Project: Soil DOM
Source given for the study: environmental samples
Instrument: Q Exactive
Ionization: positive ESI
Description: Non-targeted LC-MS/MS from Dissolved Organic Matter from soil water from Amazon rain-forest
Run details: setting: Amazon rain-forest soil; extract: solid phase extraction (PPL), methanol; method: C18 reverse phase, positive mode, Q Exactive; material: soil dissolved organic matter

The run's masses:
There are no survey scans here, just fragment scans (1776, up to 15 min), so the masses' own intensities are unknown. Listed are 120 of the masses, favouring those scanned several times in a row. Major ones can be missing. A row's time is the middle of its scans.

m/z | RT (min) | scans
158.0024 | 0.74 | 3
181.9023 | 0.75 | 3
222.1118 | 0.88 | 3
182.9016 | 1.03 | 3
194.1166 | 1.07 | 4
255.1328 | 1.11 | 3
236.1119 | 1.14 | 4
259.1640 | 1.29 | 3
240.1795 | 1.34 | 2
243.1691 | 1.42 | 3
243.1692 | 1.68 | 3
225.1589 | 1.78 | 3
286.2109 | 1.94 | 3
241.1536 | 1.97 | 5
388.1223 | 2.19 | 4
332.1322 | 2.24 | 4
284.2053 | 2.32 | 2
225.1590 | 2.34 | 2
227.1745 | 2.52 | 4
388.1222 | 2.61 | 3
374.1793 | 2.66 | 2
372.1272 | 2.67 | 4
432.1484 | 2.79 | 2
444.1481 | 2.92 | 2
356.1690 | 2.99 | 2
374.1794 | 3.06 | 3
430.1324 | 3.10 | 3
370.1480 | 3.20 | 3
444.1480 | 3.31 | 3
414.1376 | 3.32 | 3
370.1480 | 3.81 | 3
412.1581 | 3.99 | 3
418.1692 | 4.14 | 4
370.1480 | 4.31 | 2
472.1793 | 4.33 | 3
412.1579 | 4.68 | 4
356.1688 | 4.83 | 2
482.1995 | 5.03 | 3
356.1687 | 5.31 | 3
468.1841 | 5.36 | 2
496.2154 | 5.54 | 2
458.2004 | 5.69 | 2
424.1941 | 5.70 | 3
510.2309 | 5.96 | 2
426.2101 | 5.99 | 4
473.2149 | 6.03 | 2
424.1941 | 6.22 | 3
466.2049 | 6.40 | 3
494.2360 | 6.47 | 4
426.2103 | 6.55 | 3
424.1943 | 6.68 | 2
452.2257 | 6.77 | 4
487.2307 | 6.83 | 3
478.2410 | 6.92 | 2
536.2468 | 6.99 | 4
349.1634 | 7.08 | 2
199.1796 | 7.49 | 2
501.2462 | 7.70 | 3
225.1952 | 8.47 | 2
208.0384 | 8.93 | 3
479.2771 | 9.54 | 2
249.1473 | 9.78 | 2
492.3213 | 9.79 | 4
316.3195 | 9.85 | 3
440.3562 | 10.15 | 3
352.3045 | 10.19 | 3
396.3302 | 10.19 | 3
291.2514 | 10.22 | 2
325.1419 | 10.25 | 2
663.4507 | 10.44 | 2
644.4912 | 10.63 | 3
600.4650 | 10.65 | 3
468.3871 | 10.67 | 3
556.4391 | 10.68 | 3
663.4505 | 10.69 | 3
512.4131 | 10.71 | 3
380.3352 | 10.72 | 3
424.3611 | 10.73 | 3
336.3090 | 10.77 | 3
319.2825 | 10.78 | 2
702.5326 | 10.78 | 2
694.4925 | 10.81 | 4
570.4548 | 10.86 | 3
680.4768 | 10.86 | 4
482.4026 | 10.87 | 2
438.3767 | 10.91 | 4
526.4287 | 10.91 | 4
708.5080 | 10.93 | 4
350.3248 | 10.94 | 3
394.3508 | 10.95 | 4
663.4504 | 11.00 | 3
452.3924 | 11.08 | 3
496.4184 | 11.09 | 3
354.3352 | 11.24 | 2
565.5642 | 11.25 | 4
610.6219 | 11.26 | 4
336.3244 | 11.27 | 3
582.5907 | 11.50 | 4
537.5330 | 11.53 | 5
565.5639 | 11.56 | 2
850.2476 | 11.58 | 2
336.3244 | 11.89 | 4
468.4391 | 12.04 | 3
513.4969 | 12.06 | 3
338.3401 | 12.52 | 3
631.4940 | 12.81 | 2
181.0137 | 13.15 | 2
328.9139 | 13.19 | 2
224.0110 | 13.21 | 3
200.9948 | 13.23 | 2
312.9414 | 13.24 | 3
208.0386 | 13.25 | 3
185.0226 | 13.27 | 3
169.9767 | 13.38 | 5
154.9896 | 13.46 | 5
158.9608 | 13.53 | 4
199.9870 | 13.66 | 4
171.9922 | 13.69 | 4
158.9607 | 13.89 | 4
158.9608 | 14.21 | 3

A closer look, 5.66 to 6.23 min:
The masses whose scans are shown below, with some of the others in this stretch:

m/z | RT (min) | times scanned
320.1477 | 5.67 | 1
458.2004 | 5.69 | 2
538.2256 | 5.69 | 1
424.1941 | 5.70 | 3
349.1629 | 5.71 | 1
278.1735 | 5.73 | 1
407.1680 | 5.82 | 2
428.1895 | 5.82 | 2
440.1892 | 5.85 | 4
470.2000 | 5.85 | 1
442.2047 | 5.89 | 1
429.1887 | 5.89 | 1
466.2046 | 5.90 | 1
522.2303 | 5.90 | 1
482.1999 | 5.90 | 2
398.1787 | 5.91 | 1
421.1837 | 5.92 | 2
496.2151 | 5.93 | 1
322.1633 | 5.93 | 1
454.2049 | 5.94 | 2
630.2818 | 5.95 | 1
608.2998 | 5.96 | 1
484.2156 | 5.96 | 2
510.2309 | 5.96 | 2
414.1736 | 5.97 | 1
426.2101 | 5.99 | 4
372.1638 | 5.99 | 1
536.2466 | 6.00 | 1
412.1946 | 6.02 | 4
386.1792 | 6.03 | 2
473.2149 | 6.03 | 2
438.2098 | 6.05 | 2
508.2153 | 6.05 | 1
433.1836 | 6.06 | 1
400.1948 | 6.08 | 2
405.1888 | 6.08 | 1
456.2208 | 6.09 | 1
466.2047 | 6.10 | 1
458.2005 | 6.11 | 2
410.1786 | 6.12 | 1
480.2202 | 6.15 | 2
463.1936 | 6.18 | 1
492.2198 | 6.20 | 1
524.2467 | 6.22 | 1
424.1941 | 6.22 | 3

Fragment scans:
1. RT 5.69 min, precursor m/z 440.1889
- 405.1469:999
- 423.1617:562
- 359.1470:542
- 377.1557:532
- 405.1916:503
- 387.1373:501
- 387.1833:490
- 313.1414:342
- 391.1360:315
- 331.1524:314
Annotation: C21H30NO9+; most likely C21H26O9 as [M+NH4]+. No structure assigned.
Assigned peaks: m/z 313.1414 C19H21O4+ | m/z 331.1524 C19H23O5+ loss of C2H7NO4 | m/z 359.1470 C20H23O6+ | m/z 391.1360 C20H23O8+ | m/z 423.1617 C21H27O9+ loss of NH3

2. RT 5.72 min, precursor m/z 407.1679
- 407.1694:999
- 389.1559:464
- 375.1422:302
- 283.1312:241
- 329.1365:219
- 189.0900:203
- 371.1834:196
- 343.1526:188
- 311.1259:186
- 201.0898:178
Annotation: C21H27O8+; most likely C21H26O8 as [M+H]+. No structure assigned.
Assigned peaks: m/z 189.0900 C12H13O2+ | m/z 201.0898 C13H13O2+ | m/z 283.1312 C18H19O3+ loss of C3H8O5 | m/z 311.1259 C19H19O4+ | m/z 329.1365 C19H21O5+ loss of C2H6O3 | m/z 343.1526 C20H23O5+ loss of CH2O2 + H2O | m/z 375.1422 C20H23O7+ loss of CH4O | m/z 407.1694 precursor

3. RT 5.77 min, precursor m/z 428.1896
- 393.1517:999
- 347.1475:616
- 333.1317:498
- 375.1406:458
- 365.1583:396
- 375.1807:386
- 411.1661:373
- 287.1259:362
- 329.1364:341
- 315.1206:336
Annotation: C20H30NO9+; most likely C20H26O9 as [M+NH4]+. No structure assigned.
Assigned peaks: m/z 287.1259 C17H19O4+ | m/z 315.1206 C18H19O5+ | m/z 329.1364 C19H21O5+ | m/z 333.1317 C18H21O6+ | m/z 347.1475 C19H23O6+ | m/z 365.1583 C19H25O7+ loss of CH5NO2 | m/z 375.1406 C20H23O7+ loss of 2 H2O + NH3 | m/z 393.1517 C20H25O8+ loss of H2O + NH3

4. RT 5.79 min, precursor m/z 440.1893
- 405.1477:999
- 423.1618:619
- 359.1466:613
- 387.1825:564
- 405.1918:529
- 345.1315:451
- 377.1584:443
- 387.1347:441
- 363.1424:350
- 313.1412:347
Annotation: C21H30NO9+; most likely C21H26O9 as [M+NH4]+. No structure assigned.
Assigned peaks: m/z 313.1412 C19H21O4+ | m/z 345.1315 C19H21O6+ | m/z 359.1466 C20H23O6+ | m/z 363.1424 C19H23O7+ loss of C2H7NO2 | m/z 377.1584 C20H25O7+ loss of CH5NO2 | m/z 423.1618 C21H27O9+ loss of NH3

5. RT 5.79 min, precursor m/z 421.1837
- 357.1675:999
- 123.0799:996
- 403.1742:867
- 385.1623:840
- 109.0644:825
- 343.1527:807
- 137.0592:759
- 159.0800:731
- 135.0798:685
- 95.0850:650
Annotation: C22H29O8+; most likely C22H28O8 as [M+H]+. No structure assigned.
Assigned peaks: m/z 95.0850 C7H11+ | m/z 109.0644 C7H9O+ | m/z 123.0799 C8H11O+ | m/z 135.0798 C9H11O+ | m/z 137.0592 C8H9O2+ | m/z 159.0800 C11H11O+ | m/z 343.1527 C20H23O5+ loss of C2H6O3 | m/z 357.1675 C21H25O5+ loss of CH2O2 + H2O | m/z 385.1623 C22H25O6+ loss of 2 H2O | m/z 403.1742 C22H27O7+ loss of H2O
Candidates for C22H28O8 [M+H]+, with the chance of each: 26% COC1=C(OC)C(=O)C2(C)C(C1)CC1OC(=O)CC3C(CO)=C(OC)C(=O)C2C13C | 74% something else

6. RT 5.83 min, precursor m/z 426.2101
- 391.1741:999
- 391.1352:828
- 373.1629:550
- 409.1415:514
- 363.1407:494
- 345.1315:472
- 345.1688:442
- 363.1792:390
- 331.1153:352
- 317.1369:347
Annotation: C21H32NO8+; most likely C21H28O8 as [M+NH4]+. No structure assigned.
Assigned peaks: m/z 317.1369 C18H21O5+ | m/z 331.1153 C18H19O6+ | m/z 345.1315 C19H21O6+ | m/z 345.1688 C20H25O5+ | m/z 363.1407 C19H23O7+ | m/z 363.1792 C20H27O6+ loss of CH5NO2 | m/z 373.1629 C21H25O6+ loss of 2 H2O + NH3 | m/z 391.1741 C21H27O7+ loss of H2O + NH3

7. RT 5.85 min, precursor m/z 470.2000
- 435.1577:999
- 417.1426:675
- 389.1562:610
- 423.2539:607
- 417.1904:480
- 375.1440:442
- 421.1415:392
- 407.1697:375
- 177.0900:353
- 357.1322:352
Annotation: C22H32NO10+; most likely C22H28O10 as [M+NH4]+. No structure assigned.
Assigned peaks: m/z 177.0900 C11H13O2+ | m/z 357.1322 C20H21O6+ | m/z 389.1562 C21H25O7+ | m/z 407.1697 C21H27O8+ loss of CH5NO2

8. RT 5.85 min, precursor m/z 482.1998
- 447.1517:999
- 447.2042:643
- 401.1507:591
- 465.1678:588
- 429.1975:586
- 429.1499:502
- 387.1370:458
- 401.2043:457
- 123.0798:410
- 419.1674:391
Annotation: Ion formula C23H32NO10+; adduct and structure open. A better scan would help confirm this.
Assigned peaks: m/z 123.0798 C8H11O+ | m/z 419.1674 C22H27O8+ loss of CH5NO2 | m/z 429.1975 C20H31NO9+•

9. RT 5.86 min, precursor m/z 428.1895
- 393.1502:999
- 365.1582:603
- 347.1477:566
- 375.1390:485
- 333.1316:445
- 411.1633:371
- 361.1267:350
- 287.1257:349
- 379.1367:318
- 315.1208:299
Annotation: C20H30NO9+; most likely C20H26O9 as [M+NH4]+. No structure assigned.
Assigned peaks: m/z 287.1257 C17H19O4+ | m/z 315.1208 C18H19O5+ | m/z 333.1316 C18H21O6+ | m/z 347.1477 C19H23O6+ | m/z 361.1267 C19H21O7+ | m/z 365.1582 C19H25O7+ loss of CH5NO2 | m/z 379.1367 C19H23O8+ | m/z 411.1633 C20H27O9+ loss of NH3

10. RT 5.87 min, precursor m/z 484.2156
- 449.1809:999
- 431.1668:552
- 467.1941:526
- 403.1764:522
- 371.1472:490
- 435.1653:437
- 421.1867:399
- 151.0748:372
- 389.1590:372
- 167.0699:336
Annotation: C23H34NO10+; most likely C23H30O10 as [M+NH4]+. No structure assigned.
Assigned peaks: m/z 151.0748 C9H11O2+ | m/z 167.0699 C9H11O3+ | m/z 371.1472 C21H23O6+ | m/z 389.1590 C21H25O7+ | m/z 431.1668 C23H27O8+ loss of 2 H2O + NH3

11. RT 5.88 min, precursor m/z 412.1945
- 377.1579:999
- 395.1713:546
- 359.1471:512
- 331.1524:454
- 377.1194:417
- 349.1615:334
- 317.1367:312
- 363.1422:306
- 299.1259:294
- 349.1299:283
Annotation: C20H30NO8+; most likely C20H26O8 as [M+NH4]+. No structure assigned.
Assigned peaks: m/z 299.1259 C18H19O4+ | m/z 317.1367 C18H21O5+ | m/z 331.1524 C19H23O5+ | m/z 359.1471 C20H23O6+ loss of 2 H2O + NH3 | m/z 363.1422 C19H23O7+ | m/z 377.1579 C20H25O7+ loss of H2O + NH3

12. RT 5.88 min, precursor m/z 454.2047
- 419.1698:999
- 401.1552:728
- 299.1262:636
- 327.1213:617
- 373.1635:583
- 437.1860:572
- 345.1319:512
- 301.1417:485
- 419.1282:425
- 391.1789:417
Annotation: C22H32NO9+; most likely C22H28O9 as [M+NH4]+. No structure assigned.
Assigned peaks: m/z 301.1417 C18H21O4+ loss of C4H11NO5 | m/z 327.1213 C19H19O5+ | m/z 345.1319 C19H21O6+ | m/z 373.1635 C21H25O6+ | m/z 419.1698 C22H27O8+ loss of H2O + NH3
Candidates for C22H28O9 [M+NH4]+, with the chance of each: 19% holocanthone, CC(=O)OC1C(=O)OC2CC3C(C)=CC(=O)C(O)C3(C)C3C4(O)OCC23C1C(C)C4O | 81% something else

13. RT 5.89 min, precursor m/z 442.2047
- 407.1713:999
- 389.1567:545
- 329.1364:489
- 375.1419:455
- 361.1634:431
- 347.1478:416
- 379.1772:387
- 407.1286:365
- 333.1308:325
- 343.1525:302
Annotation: C21H32NO9+; most likely C21H28O9 as [M+NH4]+. No structure assigned.
Assigned peaks: m/z 329.1364 C19H21O5+ | m/z 333.1308 C18H21O6+ | m/z 343.1525 C20H23O5+ | m/z 347.1478 C19H23O6+ | m/z 361.1634 C20H25O6+ | m/z 375.1419 C20H23O7+ | m/z 389.1567 C21H25O7+ loss of 2 H2O + NH3

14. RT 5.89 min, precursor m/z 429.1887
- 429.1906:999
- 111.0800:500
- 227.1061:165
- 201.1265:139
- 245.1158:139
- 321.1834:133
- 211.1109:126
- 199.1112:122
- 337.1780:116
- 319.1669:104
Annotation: Ion formula C24H29O7+; adduct and structure open.
Assigned peaks: m/z 111.0800 C7H11O+ | m/z 199.1112 C14H15O+ | m/z 201.1265 C14H17O+ | m/z 211.1109 C15H15O+ | m/z 227.1061 C15H15O2+ | m/z 245.1158 C15H17O3+ loss of C9H12O4 | m/z 319.1669 C22H23O2+ loss of C2H6O5 | m/z 321.1834 C22H25O2+ loss of C2H4O5 | m/z 337.1780 C22H25O3+ loss of C2H4O4 | m/z 429.1906 precursor

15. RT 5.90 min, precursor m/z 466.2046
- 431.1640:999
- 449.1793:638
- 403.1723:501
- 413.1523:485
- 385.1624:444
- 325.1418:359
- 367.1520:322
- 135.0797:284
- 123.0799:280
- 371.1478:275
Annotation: C23H32NO9+; most likely C23H28O9 as [M+NH4]+. No structure assigned.
Assigned peaks: m/z 123.0799 C8H11O+ | m/z 135.0797 C9H11O+ | m/z 325.1418 C20H21O4+ | m/z 367.1520 C22H23O5+ | m/z 371.1478 C21H23O6+ | m/z 385.1624 C22H25O6+ | m/z 403.1723 C22H27O7+ loss of CH5NO2 | m/z 449.1793 C23H29O9+ loss of NH3

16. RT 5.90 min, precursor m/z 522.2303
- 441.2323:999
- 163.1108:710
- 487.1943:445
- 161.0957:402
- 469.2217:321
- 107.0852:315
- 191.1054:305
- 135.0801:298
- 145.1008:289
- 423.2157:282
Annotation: Ion formula probably C26H36NO10+.
Assigned peaks: m/z 107.0852 C8H11+ | m/z 135.0801 C9H11O+ | m/z 145.1008 C11H13+ | m/z 161.0957 C11H13O+ | m/z 163.1108 C11H15O+ | m/z 191.1054 C12H15O2+ | m/z 487.1943 C26H31O9+ loss of H2O + NH3

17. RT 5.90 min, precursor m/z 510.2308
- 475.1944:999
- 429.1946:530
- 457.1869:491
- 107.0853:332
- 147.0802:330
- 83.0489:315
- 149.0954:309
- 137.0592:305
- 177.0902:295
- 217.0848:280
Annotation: Ion formula probably C25H36NO10+.
Assigned peaks: m/z 83.0489 C5H7O+ | m/z 107.0853 C8H11+ | m/z 137.0592 C8H9O2+ | m/z 147.0802 C10H11O+ | m/z 149.0954 C10H13O+ | m/z 177.0902 C11H13O2+ | m/z 217.0848 C13H13O3+ | m/z 475.1944 C25H31O9+ loss of H2O + NH3

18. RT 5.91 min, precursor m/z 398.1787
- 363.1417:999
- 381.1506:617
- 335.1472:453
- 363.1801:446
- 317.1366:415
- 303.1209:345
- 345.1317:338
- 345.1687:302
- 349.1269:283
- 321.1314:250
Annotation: C19H28NO8+; most likely C19H24O8 as [M+NH4]+. No structure assigned.
Assigned peaks: m/z 303.1209 C17H19O5+ | m/z 317.1366 C18H21O5+ | m/z 321.1314 C17H21O6+ loss of C2H7NO2 | m/z 335.1472 C18H23O6+ loss of CH5NO2 | m/z 345.1317 C19H21O6+ loss of 2 H2O + NH3 | m/z 349.1269 C18H21O7+ | m/z 363.1417 C19H23O7+ loss of H2O + NH3

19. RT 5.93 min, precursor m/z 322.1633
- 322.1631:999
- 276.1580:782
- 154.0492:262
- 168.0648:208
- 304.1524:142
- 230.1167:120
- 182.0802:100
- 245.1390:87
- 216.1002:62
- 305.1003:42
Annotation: C17H24NO5+; most likely C17H23NO5 as [M+H]+. No structure assigned.
Assigned peaks: m/z 154.0492 C7H8NO3+ loss of C10H16O2 | m/z 168.0648 C8H10NO3+ loss of C9H14O2 | m/z 182.0802 C9H12NO3+ loss of C8H12O2 | m/z 216.1002 C13H14NO2+ loss of C4H10O3 | m/z 230.1167 C14H16NO2+ loss of C3H8O3 | m/z 245.1390 C15H19NO2+• | m/z 276.1580 C16H22NO3+ loss of CH2O2 | m/z 304.1524 C17H22NO4+ loss of H2O | m/z 322.1631 precursor

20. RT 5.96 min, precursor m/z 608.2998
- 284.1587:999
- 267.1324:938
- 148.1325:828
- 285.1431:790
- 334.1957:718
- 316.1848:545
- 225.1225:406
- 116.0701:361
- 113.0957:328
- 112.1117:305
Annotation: Small ions: 148.1325 C7H18NO2+, 116.0701 C5H10NO2+, 113.0957 C7H13O+, 112.1117 C7H14N+. No confident formula. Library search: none.

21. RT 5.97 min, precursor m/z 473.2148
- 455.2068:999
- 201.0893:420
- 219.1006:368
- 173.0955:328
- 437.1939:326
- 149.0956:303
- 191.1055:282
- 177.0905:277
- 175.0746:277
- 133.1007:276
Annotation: Ion formula C26H33O8+; adduct and structure open.
Assigned peaks: m/z 133.1007 C10H13+ | m/z 149.0956 C10H13O+ | m/z 173.0955 C12H13O+ | m/z 175.0746 C11H11O2+ | m/z 177.0905 C11H13O2+ | m/z 191.1055 C12H15O2+ | m/z 201.0893 C13H13O2+ | m/z 219.1006 C13H15O3+ | m/z 437.1939 C26H29O6+ loss of 2 H2O

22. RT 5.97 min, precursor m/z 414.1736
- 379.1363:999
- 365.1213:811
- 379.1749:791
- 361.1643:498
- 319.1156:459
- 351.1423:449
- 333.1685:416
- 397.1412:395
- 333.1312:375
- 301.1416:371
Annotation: C19H28NO9+; most likely C19H24O9 as [M+NH4]+. No structure assigned.
Assigned peaks: m/z 301.1416 C18H21O4+ | m/z 319.1156 C17H19O6+ | m/z 333.1312 C18H21O6+ | m/z 351.1423 C18H23O7+ loss of CH5NO2 | m/z 365.1213 C18H21O8+ | m/z 379.1363 C19H23O8+ loss of H2O + NH3

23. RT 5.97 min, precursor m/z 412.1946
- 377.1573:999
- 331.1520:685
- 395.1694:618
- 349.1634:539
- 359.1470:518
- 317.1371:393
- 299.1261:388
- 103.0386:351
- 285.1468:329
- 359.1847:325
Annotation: C20H30NO8+; most likely C20H26O8 as [M+NH4]+. No structure assigned.
Assigned peaks: m/z 103.0386 C4H7O3+ | m/z 285.1468 C18H21O3+ | m/z 299.1261 C18H19O4+ | m/z 317.1371 C18H21O5+ | m/z 331.1520 C19H23O5+ | m/z 349.1634 C19H25O6+ loss of CH5NO2 | m/z 359.1470 C20H23O6+ loss of 2 H2O + NH3 | m/z 377.1573 C20H25O7+ loss of H2O + NH3 | m/z 395.1694 C20H27O8+ loss of NH3

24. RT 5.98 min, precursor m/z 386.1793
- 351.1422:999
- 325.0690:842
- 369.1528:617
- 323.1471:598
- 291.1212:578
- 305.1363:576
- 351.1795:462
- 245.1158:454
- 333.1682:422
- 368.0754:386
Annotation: C18H28NO8+; most likely C18H24O8 as [M+NH4]+. No structure assigned.
Assigned peaks: m/z 245.1158 C15H17O3+ | m/z 291.1212 C16H19O5+ | m/z 305.1363 C17H21O5+ | m/z 323.1471 C17H23O6+ loss of CH5NO2 | m/z 351.1422 C18H23O7+ loss of H2O + NH3 | m/z 369.1528 C18H25O8+ loss of NH3

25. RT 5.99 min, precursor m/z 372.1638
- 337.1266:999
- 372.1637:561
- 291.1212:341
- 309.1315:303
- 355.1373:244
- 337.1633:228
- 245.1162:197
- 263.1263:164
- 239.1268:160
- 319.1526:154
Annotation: C17H26NO8+; most likely C17H22O8 as [M+NH4]+. No structure assigned.
Assigned peaks: m/z 239.1268 C13H19O4+ loss of C4H7NO4 | m/z 245.1162 C15H17O3+ | m/z 263.1263 C15H19O4+ loss of C2H7NO4 | m/z 291.1212 C16H19O5+ | m/z 309.1315 C16H21O6+ loss of CH5NO2 | m/z 337.1266 C17H21O7+ loss of H2O + NH3 | m/z 355.1373 C17H23O8+ loss of NH3 | m/z 372.1637 precursor

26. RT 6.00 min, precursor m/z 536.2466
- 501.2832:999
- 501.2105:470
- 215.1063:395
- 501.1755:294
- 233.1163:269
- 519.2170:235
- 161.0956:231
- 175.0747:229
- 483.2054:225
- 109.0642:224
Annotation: C27H38NO10+; most likely C27H34O10 as [M+NH4]+. No structure assigned.
Assigned peaks: m/z 109.0642 C7H9O+ | m/z 161.0956 C11H13O+ | m/z 175.0747 C11H11O2+ | m/z 215.1063 C14H15O2+ | m/z 233.1163 C14H17O3+ | m/z 501.2105 C27H33O9+ loss of H2O + NH3
Candidates for C27H34O10 [M+NH4]+, with the chance of each: 38% COC(=O)C(O)C1C2(C)CC3(O)C4C(OC56CC(=O)OC(c7ccoc7)C5(C)CCC(C13C)C46O)C2O | 7% COC(=O)C(O)C1C(C)(C)C(=O)C2(O)CC34OC2(O)C1(C)C3CCC1(C)C(c2ccoc2)OC(=O)CC14 | 55% something else

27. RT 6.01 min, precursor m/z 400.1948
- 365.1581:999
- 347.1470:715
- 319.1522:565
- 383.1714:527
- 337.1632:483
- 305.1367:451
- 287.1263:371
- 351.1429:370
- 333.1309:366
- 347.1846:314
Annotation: C19H30NO8+; most likely C19H26O8 as [M+NH4]+. No structure assigned.
Assigned peaks: m/z 287.1263 C17H19O4+ | m/z 305.1367 C17H21O5+ | m/z 319.1522 C18H23O5+ | m/z 333.1309 C18H21O6+ | m/z 337.1632 C18H25O6+ loss of CH5NO2 | m/z 347.1470 C19H23O6+ loss of 2 H2O + NH3 | m/z 351.1429 C18H23O7+ | m/z 365.1581 C19H25O7+ loss of H2O + NH3

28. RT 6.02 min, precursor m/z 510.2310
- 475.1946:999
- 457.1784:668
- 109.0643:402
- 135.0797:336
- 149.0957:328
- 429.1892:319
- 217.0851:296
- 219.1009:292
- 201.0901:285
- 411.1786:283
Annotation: Ion formula probably C25H36NO10+.
Assigned peaks: m/z 109.0643 C7H9O+ | m/z 135.0797 C9H11O+ | m/z 149.0957 C10H13O+ | m/z 201.0901 C13H13O2+ | m/z 217.0851 C13H13O3+ | m/z 219.1009 C13H15O3+ | m/z 411.1786 C24H27O6+ | m/z 429.1892 C24H29O7+ | m/z 475.1946 C25H31O9+ loss of H2O + NH3

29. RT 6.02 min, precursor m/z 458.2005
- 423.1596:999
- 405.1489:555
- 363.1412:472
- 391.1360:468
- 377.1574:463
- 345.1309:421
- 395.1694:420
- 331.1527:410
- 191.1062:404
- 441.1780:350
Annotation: Ion formula probably C21H32NO10+.
Assigned peaks: m/z 191.1062 C12H15O2+ | m/z 331.1527 C19H23O5+ | m/z 345.1309 C19H21O6+ | m/z 363.1412 C19H23O7+ | m/z 377.1574 C20H25O7+ | m/z 391.1360 C20H23O8+ | m/z 395.1694 C20H27O8+ loss of CH5NO2
Candidates for C21H28O10 [M+NH4]+, with the chance of each: 10% Picrodendrin A, COC(CO)=C1CC2(OC1=O)C1OC1C1(O)C3C(=O)OC(C(OC)C21C)C3(O)C(C)C | 90% something else

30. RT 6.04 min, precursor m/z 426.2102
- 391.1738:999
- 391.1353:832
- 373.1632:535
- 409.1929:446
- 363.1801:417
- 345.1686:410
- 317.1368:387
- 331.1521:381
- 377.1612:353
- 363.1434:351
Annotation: C21H32NO8+; most likely C21H28O8 as [M+NH4]+. No structure assigned.
Assigned peaks: m/z 317.1368 C18H21O5+ | m/z 331.1521 C19H23O5+ | m/z 345.1686 C20H25O5+ | m/z 363.1434 C19H23O7+ | m/z 363.1801 C20H27O6+ loss of CH5NO2 | m/z 373.1632 C21H25O6+ loss of 2 H2O + NH3 | m/z 391.1738 C21H27O7+ loss of H2O + NH3

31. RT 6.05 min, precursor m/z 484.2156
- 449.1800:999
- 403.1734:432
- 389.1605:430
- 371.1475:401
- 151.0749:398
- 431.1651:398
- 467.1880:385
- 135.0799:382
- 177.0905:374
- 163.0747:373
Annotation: Ion formula probably C23H34NO10+.
Assigned peaks: m/z 135.0799 C9H11O+ | m/z 151.0749 C9H11O2+ | m/z 163.0747 C10H11O2+ | m/z 177.0905 C11H13O2+ | m/z 371.1475 C21H23O6+ | m/z 403.1734 C22H27O7+ | m/z 449.1800 C23H29O9+ loss of H2O + NH3 | m/z 467.1880 C23H31O10+ loss of NH3

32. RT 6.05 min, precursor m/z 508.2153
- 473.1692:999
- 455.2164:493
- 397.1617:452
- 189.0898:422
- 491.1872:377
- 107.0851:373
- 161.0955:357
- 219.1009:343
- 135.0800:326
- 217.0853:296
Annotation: C25H34NO10+; most likely C25H30O10 as [M+NH4]+. No structure assigned.
Assigned peaks: m/z 107.0851 C8H11+ | m/z 135.0800 C9H11O+ | m/z 161.0955 C11H13O+ | m/z 189.0898 C12H13O2+ | m/z 217.0853 C13H13O3+ | m/z 219.1009 C13H15O3+ | m/z 397.1617 C23H25O6+ | m/z 491.1872 C25H31O10+ loss of NH3

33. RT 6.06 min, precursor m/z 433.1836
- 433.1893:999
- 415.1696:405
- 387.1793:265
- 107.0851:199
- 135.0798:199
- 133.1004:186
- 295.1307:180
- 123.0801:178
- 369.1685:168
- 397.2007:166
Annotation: Precursor loses CH2O2 to 387.1793, CH2O2 + H2O to 369.1685. Small ions: 135.0798 C9H11O+, 133.1004 C10H13+, 123.0801 C8H11O+, 107.0851 C8H11+. No confident formula. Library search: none.

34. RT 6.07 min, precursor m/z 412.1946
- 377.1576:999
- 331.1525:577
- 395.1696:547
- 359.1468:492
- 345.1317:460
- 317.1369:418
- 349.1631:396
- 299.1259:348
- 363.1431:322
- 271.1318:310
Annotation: C20H30NO8+; most likely C20H26O8 as [M+NH4]+. No structure assigned.
Assigned peaks: m/z 271.1318 C17H19O3+ | m/z 299.1259 C18H19O4+ | m/z 317.1369 C18H21O5+ | m/z 331.1525 C19H23O5+ | m/z 345.1317 C19H21O6+ | m/z 349.1631 C19H25O6+ loss of CH5NO2 | m/z 359.1468 C20H23O6+ loss of 2 H2O + NH3 | m/z 363.1431 C19H23O7+ | m/z 377.1576 C20H25O7+ loss of H2O + NH3 | m/z 395.1696 C20H27O8+ loss of NH3

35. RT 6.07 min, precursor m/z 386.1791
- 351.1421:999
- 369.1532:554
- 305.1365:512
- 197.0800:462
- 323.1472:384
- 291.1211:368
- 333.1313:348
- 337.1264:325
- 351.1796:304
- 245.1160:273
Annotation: C18H28NO8+; most likely C18H24O8 as [M+NH4]+. No structure assigned.
Assigned peaks: m/z 197.0800 C10H13O4+ loss of C8H15NO4 | m/z 245.1160 C15H17O3+ | m/z 291.1211 C16H19O5+ | m/z 305.1365 C17H21O5+ | m/z 323.1472 C17H23O6+ loss of CH5NO2 | m/z 333.1313 C18H21O6+ loss of 2 H2O + NH3 | m/z 337.1264 C17H21O7+ | m/z 351.1421 C18H23O7+ loss of H2O + NH3 | m/z 369.1532 C18H25O8+ loss of NH3

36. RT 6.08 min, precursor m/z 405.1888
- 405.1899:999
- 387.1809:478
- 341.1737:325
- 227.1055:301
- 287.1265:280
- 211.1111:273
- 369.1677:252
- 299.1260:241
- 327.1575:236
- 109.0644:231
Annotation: C22H29O7+; most likely C22H28O7 as [M+H]+. No structure assigned. Likely class: Prenol lipids.
Assigned peaks: m/z 109.0644 C7H9O+ | m/z 211.1111 C15H15O+ loss of C7H14O6 | m/z 227.1055 C15H15O2+ loss of C7H14O5 | m/z 287.1265 C17H19O4+ loss of C5H10O3 | m/z 299.1260 C18H19O4+ loss of C4H10O3 | m/z 327.1575 C20H23O4+ loss of C2H6O3 | m/z 341.1737 C21H25O4+ loss of CH2O2 + H2O | m/z 369.1677 C22H25O5+ loss of 2 H2O | m/z 405.1899 precursor

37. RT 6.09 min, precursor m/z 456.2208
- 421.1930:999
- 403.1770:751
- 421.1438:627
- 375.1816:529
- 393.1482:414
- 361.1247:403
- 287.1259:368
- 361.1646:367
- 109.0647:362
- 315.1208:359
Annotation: C22H34NO9+; most likely C22H30O9 as [M+NH4]+. No structure assigned. A better scan would help confirm this.
Assigned peaks: m/z 109.0647 C7H9O+ | m/z 361.1646 C20H25O6+

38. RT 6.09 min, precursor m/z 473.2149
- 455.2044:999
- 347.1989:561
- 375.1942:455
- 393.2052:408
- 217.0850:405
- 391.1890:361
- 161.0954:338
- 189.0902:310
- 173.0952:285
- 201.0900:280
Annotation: Ion formula probably C26H33O8+.
Assigned peaks: m/z 161.0954 C11H13O+ | m/z 173.0952 C12H13O+ | m/z 189.0902 C12H13O2+ | m/z 201.0900 C13H13O2+ | m/z 217.0850 C13H13O3+ | m/z 347.1989 C24H27O2+ loss of C2H6O6 | m/z 375.1942 C25H27O3+ | m/z 391.1890 C25H27O4+ | m/z 393.2052 C25H29O4+ loss of CH4O4 | m/z 455.2044 C26H31O7+ loss of H2O

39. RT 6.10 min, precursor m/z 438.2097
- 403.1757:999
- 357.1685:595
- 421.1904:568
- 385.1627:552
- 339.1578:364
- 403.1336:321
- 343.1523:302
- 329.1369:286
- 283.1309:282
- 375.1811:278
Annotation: C22H32NO8+; most likely C22H28O8 as [M+NH4]+. No structure assigned.
Assigned peaks: m/z 329.1369 C19H21O5+ | m/z 339.1578 C21H23O4+ | m/z 343.1523 C20H23O5+ | m/z 357.1685 C21H25O5+ | m/z 385.1627 C22H25O6+ loss of 2 H2O + NH3

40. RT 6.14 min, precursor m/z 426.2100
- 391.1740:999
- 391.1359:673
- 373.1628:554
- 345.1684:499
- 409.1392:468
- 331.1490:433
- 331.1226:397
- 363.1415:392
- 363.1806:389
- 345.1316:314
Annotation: C21H32NO8+; most likely C21H28O8 as [M+NH4]+. No structure assigned.
Assigned peaks: m/z 345.1316 C19H21O6+ | m/z 345.1684 C20H25O5+ | m/z 363.1415 C19H23O7+ | m/z 373.1628 C21H25O6+ loss of 2 H2O + NH3 | m/z 391.1740 C21H27O7+ loss of H2O + NH3

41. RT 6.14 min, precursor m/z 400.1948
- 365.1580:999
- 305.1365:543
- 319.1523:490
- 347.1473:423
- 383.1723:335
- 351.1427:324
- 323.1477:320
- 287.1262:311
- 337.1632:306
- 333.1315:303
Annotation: C19H30NO8+; most likely C19H26O8 as [M+NH4]+. No structure assigned.
Assigned peaks: m/z 287.1262 C17H19O4+ | m/z 305.1365 C17H21O5+ | m/z 319.1523 C18H23O5+ | m/z 323.1477 C17H23O6+ loss of C2H7NO2 | m/z 333.1315 C18H21O6+ | m/z 337.1632 C18H25O6+ loss of CH5NO2 | m/z 347.1473 C19H23O6+ loss of 2 H2O + NH3 | m/z 351.1427 C18H23O7+ | m/z 365.1580 C19H25O7+ loss of H2O + NH3

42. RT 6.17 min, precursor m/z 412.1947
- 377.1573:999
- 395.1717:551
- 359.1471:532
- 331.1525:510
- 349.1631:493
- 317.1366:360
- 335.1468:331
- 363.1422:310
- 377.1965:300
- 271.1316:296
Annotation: C20H30NO8+; most likely C20H26O8 as [M+NH4]+. No structure assigned.
Assigned peaks: m/z 271.1316 C17H19O3+ | m/z 317.1366 C18H21O5+ | m/z 331.1525 C19H23O5+ | m/z 335.1468 C18H23O6+ loss of C2H7NO2 | m/z 349.1631 C19H25O6+ loss of CH5NO2 | m/z 359.1471 C20H23O6+ loss of 2 H2O + NH3 | m/z 363.1422 C19H23O7+ | m/z 377.1573 C20H25O7+ loss of H2O + NH3

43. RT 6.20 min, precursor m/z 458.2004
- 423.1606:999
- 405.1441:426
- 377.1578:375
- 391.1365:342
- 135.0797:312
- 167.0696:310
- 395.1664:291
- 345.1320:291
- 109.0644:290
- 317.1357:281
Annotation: Ion formula probably C21H32NO10+.
Assigned peaks: m/z 109.0644 C7H9O+ | m/z 135.0797 C9H11O+ | m/z 167.0696 C9H11O3+ | m/z 317.1357 C18H21O5+ | m/z 345.1320 C19H21O6+ | m/z 377.1578 C20H25O7+ | m/z 391.1365 C20H23O8+
Candidates for C21H28O10 [M+NH4]+, with the chance of each: 16% Picrodendrin A, COC(CO)=C1CC2(OC1=O)C1OC1C1(O)C3C(=O)OC(C(OC)C21C)C3(O)C(C)C | 84% something else

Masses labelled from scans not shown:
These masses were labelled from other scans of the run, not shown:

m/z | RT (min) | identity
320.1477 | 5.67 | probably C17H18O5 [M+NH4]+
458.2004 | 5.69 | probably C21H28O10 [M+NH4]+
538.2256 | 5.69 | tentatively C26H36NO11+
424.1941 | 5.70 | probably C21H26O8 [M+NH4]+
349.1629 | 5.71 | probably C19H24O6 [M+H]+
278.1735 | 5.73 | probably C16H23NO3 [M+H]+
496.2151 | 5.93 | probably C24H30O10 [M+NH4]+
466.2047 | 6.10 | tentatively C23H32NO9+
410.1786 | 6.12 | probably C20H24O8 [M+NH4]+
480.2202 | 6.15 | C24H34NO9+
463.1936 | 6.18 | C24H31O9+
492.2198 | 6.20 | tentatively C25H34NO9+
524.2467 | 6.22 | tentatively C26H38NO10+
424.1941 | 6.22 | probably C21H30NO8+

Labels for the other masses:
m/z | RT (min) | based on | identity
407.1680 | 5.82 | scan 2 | probably C21H26O8 [M+H]+
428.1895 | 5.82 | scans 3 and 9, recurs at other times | probably C20H26O9 [M+NH4]+ (perhaps background, or a peak's tail)
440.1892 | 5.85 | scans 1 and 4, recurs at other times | probably C21H26O9 [M+NH4]+ (perhaps background, or a peak's tail)
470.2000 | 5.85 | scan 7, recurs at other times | probably C22H28O10 [M+NH4]+ (perhaps background, or a peak's tail)
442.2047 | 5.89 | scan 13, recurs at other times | probably C21H28O9 [M+NH4]+ (perhaps background, or a peak's tail)
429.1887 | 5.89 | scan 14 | C24H29O7+
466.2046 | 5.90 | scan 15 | probably C23H28O9 [M+NH4]+
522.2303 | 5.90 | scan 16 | tentatively C26H36NO10+
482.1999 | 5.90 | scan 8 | probably C23H32NO10+
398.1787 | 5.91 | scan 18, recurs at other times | probably C19H24O8 [M+NH4]+ (perhaps background, or a peak's tail)
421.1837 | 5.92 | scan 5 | probably C22H28O8 [M+H]+
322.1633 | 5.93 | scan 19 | probably C17H23NO5 [M+H]+
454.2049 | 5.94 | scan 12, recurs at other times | probably C22H28O9 [M+NH4]+ (perhaps background, or a peak's tail)
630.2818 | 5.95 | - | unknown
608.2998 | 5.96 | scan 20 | unknown
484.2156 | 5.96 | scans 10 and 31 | probably C23H30O10 [M+NH4]+
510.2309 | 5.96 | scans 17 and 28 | tentatively C25H36NO10+
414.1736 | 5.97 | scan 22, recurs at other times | probably C19H24O9 [M+NH4]+ (perhaps background, or a peak's tail)
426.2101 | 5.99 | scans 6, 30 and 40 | probably C21H28O8 [M+NH4]+
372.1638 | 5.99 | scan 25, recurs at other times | probably C17H22O8 [M+NH4]+ (perhaps background, or a peak's tail)
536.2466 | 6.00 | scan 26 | probably C27H34O10 [M+NH4]+
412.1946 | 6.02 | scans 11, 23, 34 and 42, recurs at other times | probably C20H26O8 [M+NH4]+ (perhaps background, or a peak's tail)
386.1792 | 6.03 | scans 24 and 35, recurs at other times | probably C18H24O8 [M+NH4]+ (perhaps background, or a peak's tail)
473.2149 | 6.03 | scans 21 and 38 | C26H33O8+
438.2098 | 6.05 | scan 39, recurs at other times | probably C22H28O8 [M+NH4]+ (perhaps background, or a peak's tail)
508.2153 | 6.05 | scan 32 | probably C25H30O10 [M+NH4]+
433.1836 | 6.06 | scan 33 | unknown
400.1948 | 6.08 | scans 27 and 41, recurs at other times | probably C19H26O8 [M+NH4]+ (perhaps background, or a peak's tail)
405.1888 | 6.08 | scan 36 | probably C22H28O7 [M+H]+
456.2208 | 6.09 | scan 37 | probably C22H30O9 [M+NH4]+
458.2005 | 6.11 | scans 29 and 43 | tentatively C21H32NO10+